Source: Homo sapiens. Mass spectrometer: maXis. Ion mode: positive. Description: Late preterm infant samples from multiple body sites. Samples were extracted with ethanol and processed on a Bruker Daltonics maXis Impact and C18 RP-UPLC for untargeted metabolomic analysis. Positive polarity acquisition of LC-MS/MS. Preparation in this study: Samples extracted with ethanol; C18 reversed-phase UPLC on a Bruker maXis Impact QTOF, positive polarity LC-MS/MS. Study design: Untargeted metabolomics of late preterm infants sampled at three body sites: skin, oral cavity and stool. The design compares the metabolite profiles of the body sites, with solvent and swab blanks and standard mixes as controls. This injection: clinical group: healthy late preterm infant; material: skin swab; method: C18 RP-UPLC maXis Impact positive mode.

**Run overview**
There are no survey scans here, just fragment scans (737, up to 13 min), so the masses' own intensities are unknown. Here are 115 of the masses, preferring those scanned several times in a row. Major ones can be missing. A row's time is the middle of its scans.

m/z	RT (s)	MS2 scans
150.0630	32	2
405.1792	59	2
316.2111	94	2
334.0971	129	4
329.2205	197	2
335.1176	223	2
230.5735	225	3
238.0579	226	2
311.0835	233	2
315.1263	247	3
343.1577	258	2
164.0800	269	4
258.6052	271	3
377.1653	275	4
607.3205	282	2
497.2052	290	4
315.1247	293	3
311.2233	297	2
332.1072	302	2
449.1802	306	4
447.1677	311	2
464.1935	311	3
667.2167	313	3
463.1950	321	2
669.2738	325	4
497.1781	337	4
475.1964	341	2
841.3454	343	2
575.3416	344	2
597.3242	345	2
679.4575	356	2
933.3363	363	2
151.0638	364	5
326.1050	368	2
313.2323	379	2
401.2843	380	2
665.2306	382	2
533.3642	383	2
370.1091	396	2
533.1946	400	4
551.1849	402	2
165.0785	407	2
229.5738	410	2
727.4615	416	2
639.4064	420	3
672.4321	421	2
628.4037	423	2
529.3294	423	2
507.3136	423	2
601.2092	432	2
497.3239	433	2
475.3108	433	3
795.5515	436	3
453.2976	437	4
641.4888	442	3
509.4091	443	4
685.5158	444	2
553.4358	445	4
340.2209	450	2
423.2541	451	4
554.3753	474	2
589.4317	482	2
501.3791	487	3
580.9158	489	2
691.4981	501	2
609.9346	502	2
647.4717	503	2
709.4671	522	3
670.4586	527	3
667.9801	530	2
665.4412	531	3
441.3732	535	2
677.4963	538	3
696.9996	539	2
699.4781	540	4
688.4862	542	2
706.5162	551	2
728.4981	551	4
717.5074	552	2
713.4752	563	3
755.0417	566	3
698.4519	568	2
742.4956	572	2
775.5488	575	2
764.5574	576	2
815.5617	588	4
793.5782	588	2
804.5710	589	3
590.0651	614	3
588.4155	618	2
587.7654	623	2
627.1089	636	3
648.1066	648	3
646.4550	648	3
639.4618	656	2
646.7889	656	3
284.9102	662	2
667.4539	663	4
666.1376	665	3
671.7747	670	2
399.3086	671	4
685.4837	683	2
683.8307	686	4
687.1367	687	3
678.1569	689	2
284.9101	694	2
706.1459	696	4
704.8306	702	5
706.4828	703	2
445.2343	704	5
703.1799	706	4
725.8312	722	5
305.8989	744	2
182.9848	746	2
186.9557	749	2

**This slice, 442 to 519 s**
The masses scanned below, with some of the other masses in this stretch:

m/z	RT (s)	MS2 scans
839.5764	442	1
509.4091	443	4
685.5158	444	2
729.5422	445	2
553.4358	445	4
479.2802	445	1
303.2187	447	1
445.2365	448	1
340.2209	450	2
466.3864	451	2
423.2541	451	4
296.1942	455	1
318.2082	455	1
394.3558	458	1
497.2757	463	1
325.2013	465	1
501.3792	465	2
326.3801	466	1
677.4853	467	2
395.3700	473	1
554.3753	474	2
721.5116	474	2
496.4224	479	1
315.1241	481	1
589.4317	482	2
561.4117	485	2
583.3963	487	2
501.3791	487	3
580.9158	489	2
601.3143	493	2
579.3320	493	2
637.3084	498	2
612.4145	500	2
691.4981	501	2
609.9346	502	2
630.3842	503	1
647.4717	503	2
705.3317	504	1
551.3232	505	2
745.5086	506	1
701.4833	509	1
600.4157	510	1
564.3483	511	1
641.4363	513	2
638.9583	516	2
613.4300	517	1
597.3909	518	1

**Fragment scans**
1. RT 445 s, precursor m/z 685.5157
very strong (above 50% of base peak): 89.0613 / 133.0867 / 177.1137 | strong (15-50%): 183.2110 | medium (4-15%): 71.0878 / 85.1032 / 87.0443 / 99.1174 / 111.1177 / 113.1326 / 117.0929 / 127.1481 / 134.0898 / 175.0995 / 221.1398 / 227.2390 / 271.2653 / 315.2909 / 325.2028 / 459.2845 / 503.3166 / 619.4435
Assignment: [M+H]+ of C35H72O12; a weak lead is CCCCCCCCCCCCCOCCOCCOCCOCCOCCOCCOCCOCCOCCOCCOCCO or something close to it. Estimated probability 0.50. Class: Organooxygen compounds.
Peaks:
  m/z 85.1032 C6H13+
  m/z 87.0443 C4H7O2+
  m/z 89.0613 C4H9O2+
  m/z 99.1174 C7H15+
  m/z 111.1177 C8H15+
  m/z 113.1326 C8H17+
  m/z 117.0929 C6H13O2+
  m/z 127.1481 C9H19+
  m/z 133.0867 C6H13O3+
  m/z 177.1137 C8H17O4+
  m/z 183.2110 C13H27+
  m/z 221.1398 C10H21O5+
  m/z 227.2390 C15H31O+
  m/z 271.2653 C17H35O2+
  m/z 315.2909 C19H39O3+
  m/z 325.2028 C18H29O5+
  m/z 459.2845 C20H43O11+
  m/z 619.4435 C33H63O10+
Ranked candidates for C35H72O12 [M+H]+:
  0.42 CCCCCCCCCCCCCOCCOCCOCCOCCOCCOCCOCCOCCOCCOCCOCCO
  0.05 CC(C)CCCCCCCCCCOCCOCCOCCOCCOCCOCCOCCOCCOCCOCCOCCO
  0.53 not listed

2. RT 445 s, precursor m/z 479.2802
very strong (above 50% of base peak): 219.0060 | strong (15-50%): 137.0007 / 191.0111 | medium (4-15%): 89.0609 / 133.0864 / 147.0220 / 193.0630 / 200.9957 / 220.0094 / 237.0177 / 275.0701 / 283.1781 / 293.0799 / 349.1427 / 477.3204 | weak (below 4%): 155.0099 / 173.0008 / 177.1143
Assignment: Formula candidates: C23H44O8P+, score 0.16. Fragments with one fitting formula: 89.0609 C4H9O2+.

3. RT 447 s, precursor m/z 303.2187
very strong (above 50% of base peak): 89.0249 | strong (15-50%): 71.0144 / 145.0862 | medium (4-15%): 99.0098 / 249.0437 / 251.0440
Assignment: [M+H]+ of C16H30O5; best candidate, uncertain: dibutyl 2-butoxybutanedioate, CCCCOC(=O)CC(OCCCC)C(=O)OCCCC. A better scan would help confirm this. Estimated probability 0.51.
Peaks:
  m/z 71.0144 C3H3O2+
  m/z 89.0249 C3H5O3+
  m/z 145.0862 C7H13O3+
Ranked candidates for C16H30O5 [M+H]+:
  0.51 dibutyl 2-butoxybutanedioate, CCCCOC(=O)CC(OCCCC)C(=O)OCCCC
  0.08 bis(2-methylpropyl) 2-(2-methylpropoxy)butanedioate, CC(C)COC(=O)CC(OCC(C)C)C(=O)OCC(C)C
  0.41 not listed

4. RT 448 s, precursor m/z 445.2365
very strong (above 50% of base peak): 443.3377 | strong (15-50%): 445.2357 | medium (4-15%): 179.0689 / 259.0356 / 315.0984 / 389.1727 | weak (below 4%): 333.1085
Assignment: Tentative composition C20H39NaO7P+. Much of the strong signal is not assigned to this ion.

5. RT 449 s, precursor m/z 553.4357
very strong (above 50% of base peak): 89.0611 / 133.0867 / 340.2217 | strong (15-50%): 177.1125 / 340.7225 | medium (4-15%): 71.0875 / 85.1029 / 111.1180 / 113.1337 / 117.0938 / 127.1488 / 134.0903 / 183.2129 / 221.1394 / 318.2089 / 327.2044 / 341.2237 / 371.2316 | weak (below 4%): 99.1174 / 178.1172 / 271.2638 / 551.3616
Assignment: Likely formula C29H60O9 ([M+H]+, ion C29H61O9+). Estimated probability 0.80. Class: Organooxygen compounds. A better scan would help confirm this.
Peaks:
  m/z 71.0875 C5H11+
  m/z 85.1029 C6H13+
  m/z 89.0611 C4H9O2+
  m/z 111.1180 C8H15+
  m/z 113.1337 C8H17+
  m/z 127.1488 C9H19+
  m/z 133.0867 C6H13O3+
  m/z 177.1125 C8H17O4+
  m/z 183.2129 C13H27+
  m/z 221.1394 C10H21O5+
  m/z 327.2044 C14H31O8+
  m/z 371.2316 C16H35O9+
Ranked candidates for C29H60O9 [M+H]+:
  0.17 CCCCCCCCCCCCCOCCOCCOCCOCCOCCOCCOCCOCCO
  0.83 not listed

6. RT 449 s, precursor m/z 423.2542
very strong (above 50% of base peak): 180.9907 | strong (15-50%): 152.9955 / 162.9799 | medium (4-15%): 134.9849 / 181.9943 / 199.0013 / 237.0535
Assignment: [M+H]+ of C20H39O7P; best candidate, uncertain: dibutyl 2-dibutoxyphosphorylbutanedioate, CCCCOC(=O)CC(C(=O)OCCCC)P(=O)(OCCCC)OCCCC. A better scan would help confirm this. Estimated probability 0.57.
Peaks:
  m/z 134.9849 C3H4O4P+
  m/z 152.9955 C3H6O5P+
  m/z 162.9799 C4H4O5P+
  m/z 180.9907 C4H6O6P+
  m/z 237.0535 C8H14O6P+
Ranked candidates for C20H39O7P [M+H]+:
  0.57 dibutyl 2-dibutoxyphosphorylbutanedioate, CCCCOC(=O)CC(C(=O)OCCCC)P(=O)(OCCCC)OCCCC
  0.43 not listed

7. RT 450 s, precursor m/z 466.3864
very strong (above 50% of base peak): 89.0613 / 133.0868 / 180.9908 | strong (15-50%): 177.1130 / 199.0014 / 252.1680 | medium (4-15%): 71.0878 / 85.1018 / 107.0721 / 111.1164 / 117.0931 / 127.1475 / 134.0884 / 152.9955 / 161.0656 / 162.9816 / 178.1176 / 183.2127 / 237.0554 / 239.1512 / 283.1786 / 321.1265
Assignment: Fragments with one fitting formula: 127.1475 C9H19+, 117.0931 C6H13O2+, 111.1164 C8H15+, 89.0613 C4H9O2+, 85.1018 C6H13+. Often a marker: 89.0613 (polyethylene glycol unit); isomers are possible.

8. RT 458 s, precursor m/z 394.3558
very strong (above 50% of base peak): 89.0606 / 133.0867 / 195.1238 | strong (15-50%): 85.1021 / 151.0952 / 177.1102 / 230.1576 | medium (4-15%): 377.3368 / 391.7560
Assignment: [M+NH4]+ of C21H44O5; a weak lead is 2-[2-[2-(2-tridecoxyethoxy)ethoxy]ethoxy]ethanol, CCCCCCCCCCCCCOCCOCCOCCOCCO or something close to it. Estimated probability 0.62. Class: Organooxygen compounds.
Peaks:
  m/z 85.1021 C6H13+
  m/z 151.0952 C6H15O4+
  m/z 195.1238 C8H19O5+

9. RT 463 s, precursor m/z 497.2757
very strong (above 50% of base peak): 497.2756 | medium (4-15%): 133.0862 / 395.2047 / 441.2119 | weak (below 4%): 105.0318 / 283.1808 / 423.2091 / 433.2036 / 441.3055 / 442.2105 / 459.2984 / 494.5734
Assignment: Tentative composition C24H42NaO9+. A better scan would help confirm this. Estimated probability 0.72.
Peaks:
  m/z 133.0862 C6H13O3+
  m/z 441.2119 C20H34NaO9+
  m/z 497.2756 precursor

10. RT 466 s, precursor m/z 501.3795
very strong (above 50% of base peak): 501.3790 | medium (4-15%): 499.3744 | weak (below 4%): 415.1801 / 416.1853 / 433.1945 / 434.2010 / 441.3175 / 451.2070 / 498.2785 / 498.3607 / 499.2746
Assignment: Tentative composition C26H54NaO7+. This ion alone may not settle the call.

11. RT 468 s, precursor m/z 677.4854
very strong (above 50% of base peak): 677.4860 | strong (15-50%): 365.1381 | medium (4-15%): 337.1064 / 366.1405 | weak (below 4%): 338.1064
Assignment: Tentative composition C34H70NaO11+. This ion alone may not settle the call.

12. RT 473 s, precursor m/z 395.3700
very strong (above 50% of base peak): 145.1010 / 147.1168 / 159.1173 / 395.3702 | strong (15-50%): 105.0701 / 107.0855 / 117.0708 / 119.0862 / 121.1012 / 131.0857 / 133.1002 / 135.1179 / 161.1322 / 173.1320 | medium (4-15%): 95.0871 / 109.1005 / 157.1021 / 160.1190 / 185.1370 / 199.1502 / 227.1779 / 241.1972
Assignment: Tentative composition C29H47+. Estimated probability 0.88. Class: Steroids and steroid derivatives.
Peaks:
  m/z 95.0871 C7H11+
  m/z 105.0701 C8H9+
  m/z 107.0855 C8H11+
  m/z 109.1005 C8H13+
  m/z 117.0708 C9H9+
  m/z 119.0862 C9H11+
  m/z 121.1012 C9H13+
  m/z 131.0857 C10H11+
  m/z 133.1002 C10H13+
  m/z 135.1179 C10H15+
  m/z 145.1010 C11H13+
  m/z 147.1168 C11H15+
  m/z 157.1021 C12H13+
  m/z 159.1173 C12H15+
  m/z 161.1322 C12H17+
  m/z 173.1320 C13H17+
  m/z 199.1502 C15H19+
  m/z 227.1779 C17H23+
  m/z 241.1972 C18H25+
  m/z 395.3702 precursor
Ranked candidates:
  0.19 Ikshusterol, CCC(CCC(C)C1CCC2C3C(O)C=C4CC(O)CCC4(C)C3CCC12C)C(C)C as [M+H-2H2O]+
  0.04 Stigmast-4-ene-3,6-diol, CCC(CCC(C)C1CCC2C3CC(O)C4=CC(O)CCC4(C)C3CCC12C)C(C)C as [M+H-2H2O]+
  0.04 CCC(CCC(C)C1CCC2C3C=CC4=CC=CCC4(C)C3CCC12C)C(C)C as [M+H]+
  0.73 not listed

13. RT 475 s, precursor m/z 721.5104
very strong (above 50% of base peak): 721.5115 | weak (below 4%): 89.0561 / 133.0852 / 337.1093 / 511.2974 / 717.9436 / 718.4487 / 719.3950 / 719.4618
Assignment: Tentative composition C36H74NaO12+. This ion alone may not settle the call.

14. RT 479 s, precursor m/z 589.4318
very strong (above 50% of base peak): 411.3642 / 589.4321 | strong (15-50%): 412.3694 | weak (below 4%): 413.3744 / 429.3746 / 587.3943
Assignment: Likely formula C30H62O9 ([M+Na]+, ion C30H62NaO9+). This ion alone may not settle the call. Estimated probability 0.76.

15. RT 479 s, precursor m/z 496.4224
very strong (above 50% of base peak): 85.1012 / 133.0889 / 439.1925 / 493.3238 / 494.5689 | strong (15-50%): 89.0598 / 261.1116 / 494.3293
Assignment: Tentative composition C26H58NO7+. A better scan would help confirm this.

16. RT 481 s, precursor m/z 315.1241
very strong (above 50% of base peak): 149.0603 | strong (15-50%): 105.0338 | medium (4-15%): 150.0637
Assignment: Likely Diethylene glycol dibenzoate, O=C(OCCOCCOC(=O)c1ccccc1)c1ccccc1 or a close isomer (C18H18O5, [M+H]+). Estimated probability 0.89.
Peaks:
  m/z 105.0338 C7H5O+
  m/z 149.0603 C9H9O2+
Ranked candidates for C18H18O5 [M+H]+:
  0.42 Diethylene glycol dibenzoate, O=C(OCCOCCOC(=O)c1ccccc1)c1ccccc1
  0.58 not listed

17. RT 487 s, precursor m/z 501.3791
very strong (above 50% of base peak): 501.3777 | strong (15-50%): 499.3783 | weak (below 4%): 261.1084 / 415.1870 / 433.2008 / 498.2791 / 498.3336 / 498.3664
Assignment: Tentative composition C26H54NaO7+. This ion alone may not settle the call.

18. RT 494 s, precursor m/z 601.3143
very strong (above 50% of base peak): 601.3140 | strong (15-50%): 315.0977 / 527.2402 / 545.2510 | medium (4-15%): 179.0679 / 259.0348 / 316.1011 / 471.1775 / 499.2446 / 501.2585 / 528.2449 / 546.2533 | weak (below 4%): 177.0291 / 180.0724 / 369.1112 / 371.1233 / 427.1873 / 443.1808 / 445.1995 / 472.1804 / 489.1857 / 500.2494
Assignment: Likely formula C28H51O10P ([M+Na]+, ion C28H51NaO10P+). A better scan would help confirm this. Estimated probability 0.78.
Peaks:
  m/z 177.0291 C4H11NaO4P+
  m/z 179.0679 C8H12NaO3+
  m/z 427.1873 C19H33NaO7P+
  m/z 443.1808 C19H33NaO8P+
  m/z 471.1775 C20H33NaO9P+
  m/z 527.2402 C24H41NaO9P+
  m/z 545.2510 C24H43NaO10P+
  m/z 601.3140 precursor

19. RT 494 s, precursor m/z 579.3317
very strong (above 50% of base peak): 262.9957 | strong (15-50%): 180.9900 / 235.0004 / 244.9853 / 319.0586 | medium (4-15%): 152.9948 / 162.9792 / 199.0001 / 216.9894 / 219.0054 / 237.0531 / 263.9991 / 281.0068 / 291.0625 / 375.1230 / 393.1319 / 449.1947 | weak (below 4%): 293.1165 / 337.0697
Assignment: Appears at about the same time as scan 18, and together they fit one molecule, C28H51O10P, as [M+Na]+ there and [M+H]+ here. That would make the ion C28H52O10P+.
Peaks:
  m/z 152.9948 C3H6O5P+
  m/z 162.9792 C4H4O5P+
  m/z 180.9900 C4H6O6P+
  m/z 199.0001 C4H8O7P+
  m/z 216.9894 C7H6O6P+
  m/z 219.0054 C7H8O6P+
  m/z 244.9853 C8H6O7P+
  m/z 393.1319 C16H26O9P+
  m/z 449.1947 C20H34O9P+
Ranked candidates for C28H51O10P [M+H]+:
  0.13 CCCCOC(=O)CC(C(=O)OCCCC)P(=O)(OCCCC)C(CC(=O)OCCCC)C(=O)OCCCC (in silico)
  0.87 not listed

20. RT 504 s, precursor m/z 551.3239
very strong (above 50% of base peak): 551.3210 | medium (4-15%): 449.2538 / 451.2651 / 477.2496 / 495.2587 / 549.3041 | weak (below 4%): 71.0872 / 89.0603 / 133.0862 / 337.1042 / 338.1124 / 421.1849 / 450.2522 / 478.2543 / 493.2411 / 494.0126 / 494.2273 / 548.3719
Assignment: Mass differences fit C4H8 to 495.2587. Fragments with one fitting formula: 89.0603 C4H9O2+, 71.0872 C5H11+.

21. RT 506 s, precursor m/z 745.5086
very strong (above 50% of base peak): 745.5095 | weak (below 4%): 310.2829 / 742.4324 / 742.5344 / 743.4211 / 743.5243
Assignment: Tentative composition C38H74NaO12+. This ion alone may not settle the call.

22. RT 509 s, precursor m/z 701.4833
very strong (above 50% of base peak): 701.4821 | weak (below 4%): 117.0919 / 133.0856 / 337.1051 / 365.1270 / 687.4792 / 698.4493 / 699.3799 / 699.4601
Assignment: Tentative composition C36H70NaO11+. A better scan would help confirm this.

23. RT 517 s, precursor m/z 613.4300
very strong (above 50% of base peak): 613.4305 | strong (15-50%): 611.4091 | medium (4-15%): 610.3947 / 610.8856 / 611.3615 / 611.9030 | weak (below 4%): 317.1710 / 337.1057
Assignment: Composition C32H62NaO9+; not identified further. This ion alone may not settle the call.

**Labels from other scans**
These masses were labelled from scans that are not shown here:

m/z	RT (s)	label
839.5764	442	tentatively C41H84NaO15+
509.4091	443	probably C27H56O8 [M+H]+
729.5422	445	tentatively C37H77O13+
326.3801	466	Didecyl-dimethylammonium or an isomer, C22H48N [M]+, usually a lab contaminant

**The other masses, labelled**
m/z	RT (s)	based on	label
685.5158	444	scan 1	tentatively CCCCCCCCCCCCCOCCOCCOCCOCCOCCOCCOCCOCCOCCOCCOCCO or an isomer, C35H72O12 [M+H]+, usually a lab contaminant
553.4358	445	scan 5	probably C29H60O9 [M+H]+
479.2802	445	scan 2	not assigned
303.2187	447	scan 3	tentatively dibutyl 2-butoxybutanedioate, C16H30O5 [M+H]+, usually a lab contaminant
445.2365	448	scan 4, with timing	probably [M+Na]+ of the molecule that gives 423.2541 (tentatively dibutyl 2-dibutoxyphosphorylbutanedioate), usually a lab contaminant
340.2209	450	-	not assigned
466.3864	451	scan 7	not assigned
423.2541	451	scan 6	tentatively dibutyl 2-dibutoxyphosphorylbutanedioate, C20H39O7P [M+H]+, usually a lab contaminant
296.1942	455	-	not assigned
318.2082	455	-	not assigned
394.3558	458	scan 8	tentatively 2-[2-[2-(2-tridecoxyethoxy)ethoxy]ethoxy]ethanol or an isomer, C21H44O5 [M+NH4]+, usually a lab contaminant
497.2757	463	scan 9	tentatively C24H42NaO9+
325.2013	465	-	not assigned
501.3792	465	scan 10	tentatively C26H54NaO7+
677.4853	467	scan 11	tentatively C34H70NaO11+
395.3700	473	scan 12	tentatively C29H47+
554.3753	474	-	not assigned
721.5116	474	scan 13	tentatively C36H74NaO12+
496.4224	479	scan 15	tentatively C26H58NO7+
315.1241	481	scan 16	likely Diethylene glycol dibenzoate or an isomer, C18H18O5 [M+H]+, usually a lab contaminant
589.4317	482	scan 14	probably C30H62O9 [M+Na]+
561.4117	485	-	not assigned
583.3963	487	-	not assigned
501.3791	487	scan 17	tentatively C26H54NaO7+
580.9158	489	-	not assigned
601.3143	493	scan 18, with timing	probably [M+Na]+ of the molecule that gives 579.3320 (C28H51O10P)
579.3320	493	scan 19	probably C28H51O10P [M+H]+
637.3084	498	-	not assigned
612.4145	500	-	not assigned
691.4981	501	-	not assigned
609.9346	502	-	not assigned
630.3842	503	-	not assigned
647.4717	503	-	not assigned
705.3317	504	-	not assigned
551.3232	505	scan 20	not assigned
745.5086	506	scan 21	tentatively C38H74NaO12+
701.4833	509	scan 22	tentatively C36H70NaO11+
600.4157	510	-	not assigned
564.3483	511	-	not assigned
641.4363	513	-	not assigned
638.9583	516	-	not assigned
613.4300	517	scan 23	probably C32H62NaO9+
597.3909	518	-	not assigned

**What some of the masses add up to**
- At 451 s, 2 masses probably come from one molecule, tentatively dibutyl 2-dibutoxyphosphorylbutanedioate (C20H39O7P), usually a lab contaminant: 423.2541 [M+H]+ and 445.2365 [M+Na]+.
- At 493 s, 2 masses probably come from one molecule, C28H51O10P: 579.3320 [M+H]+ and 601.3143 [M+Na]+.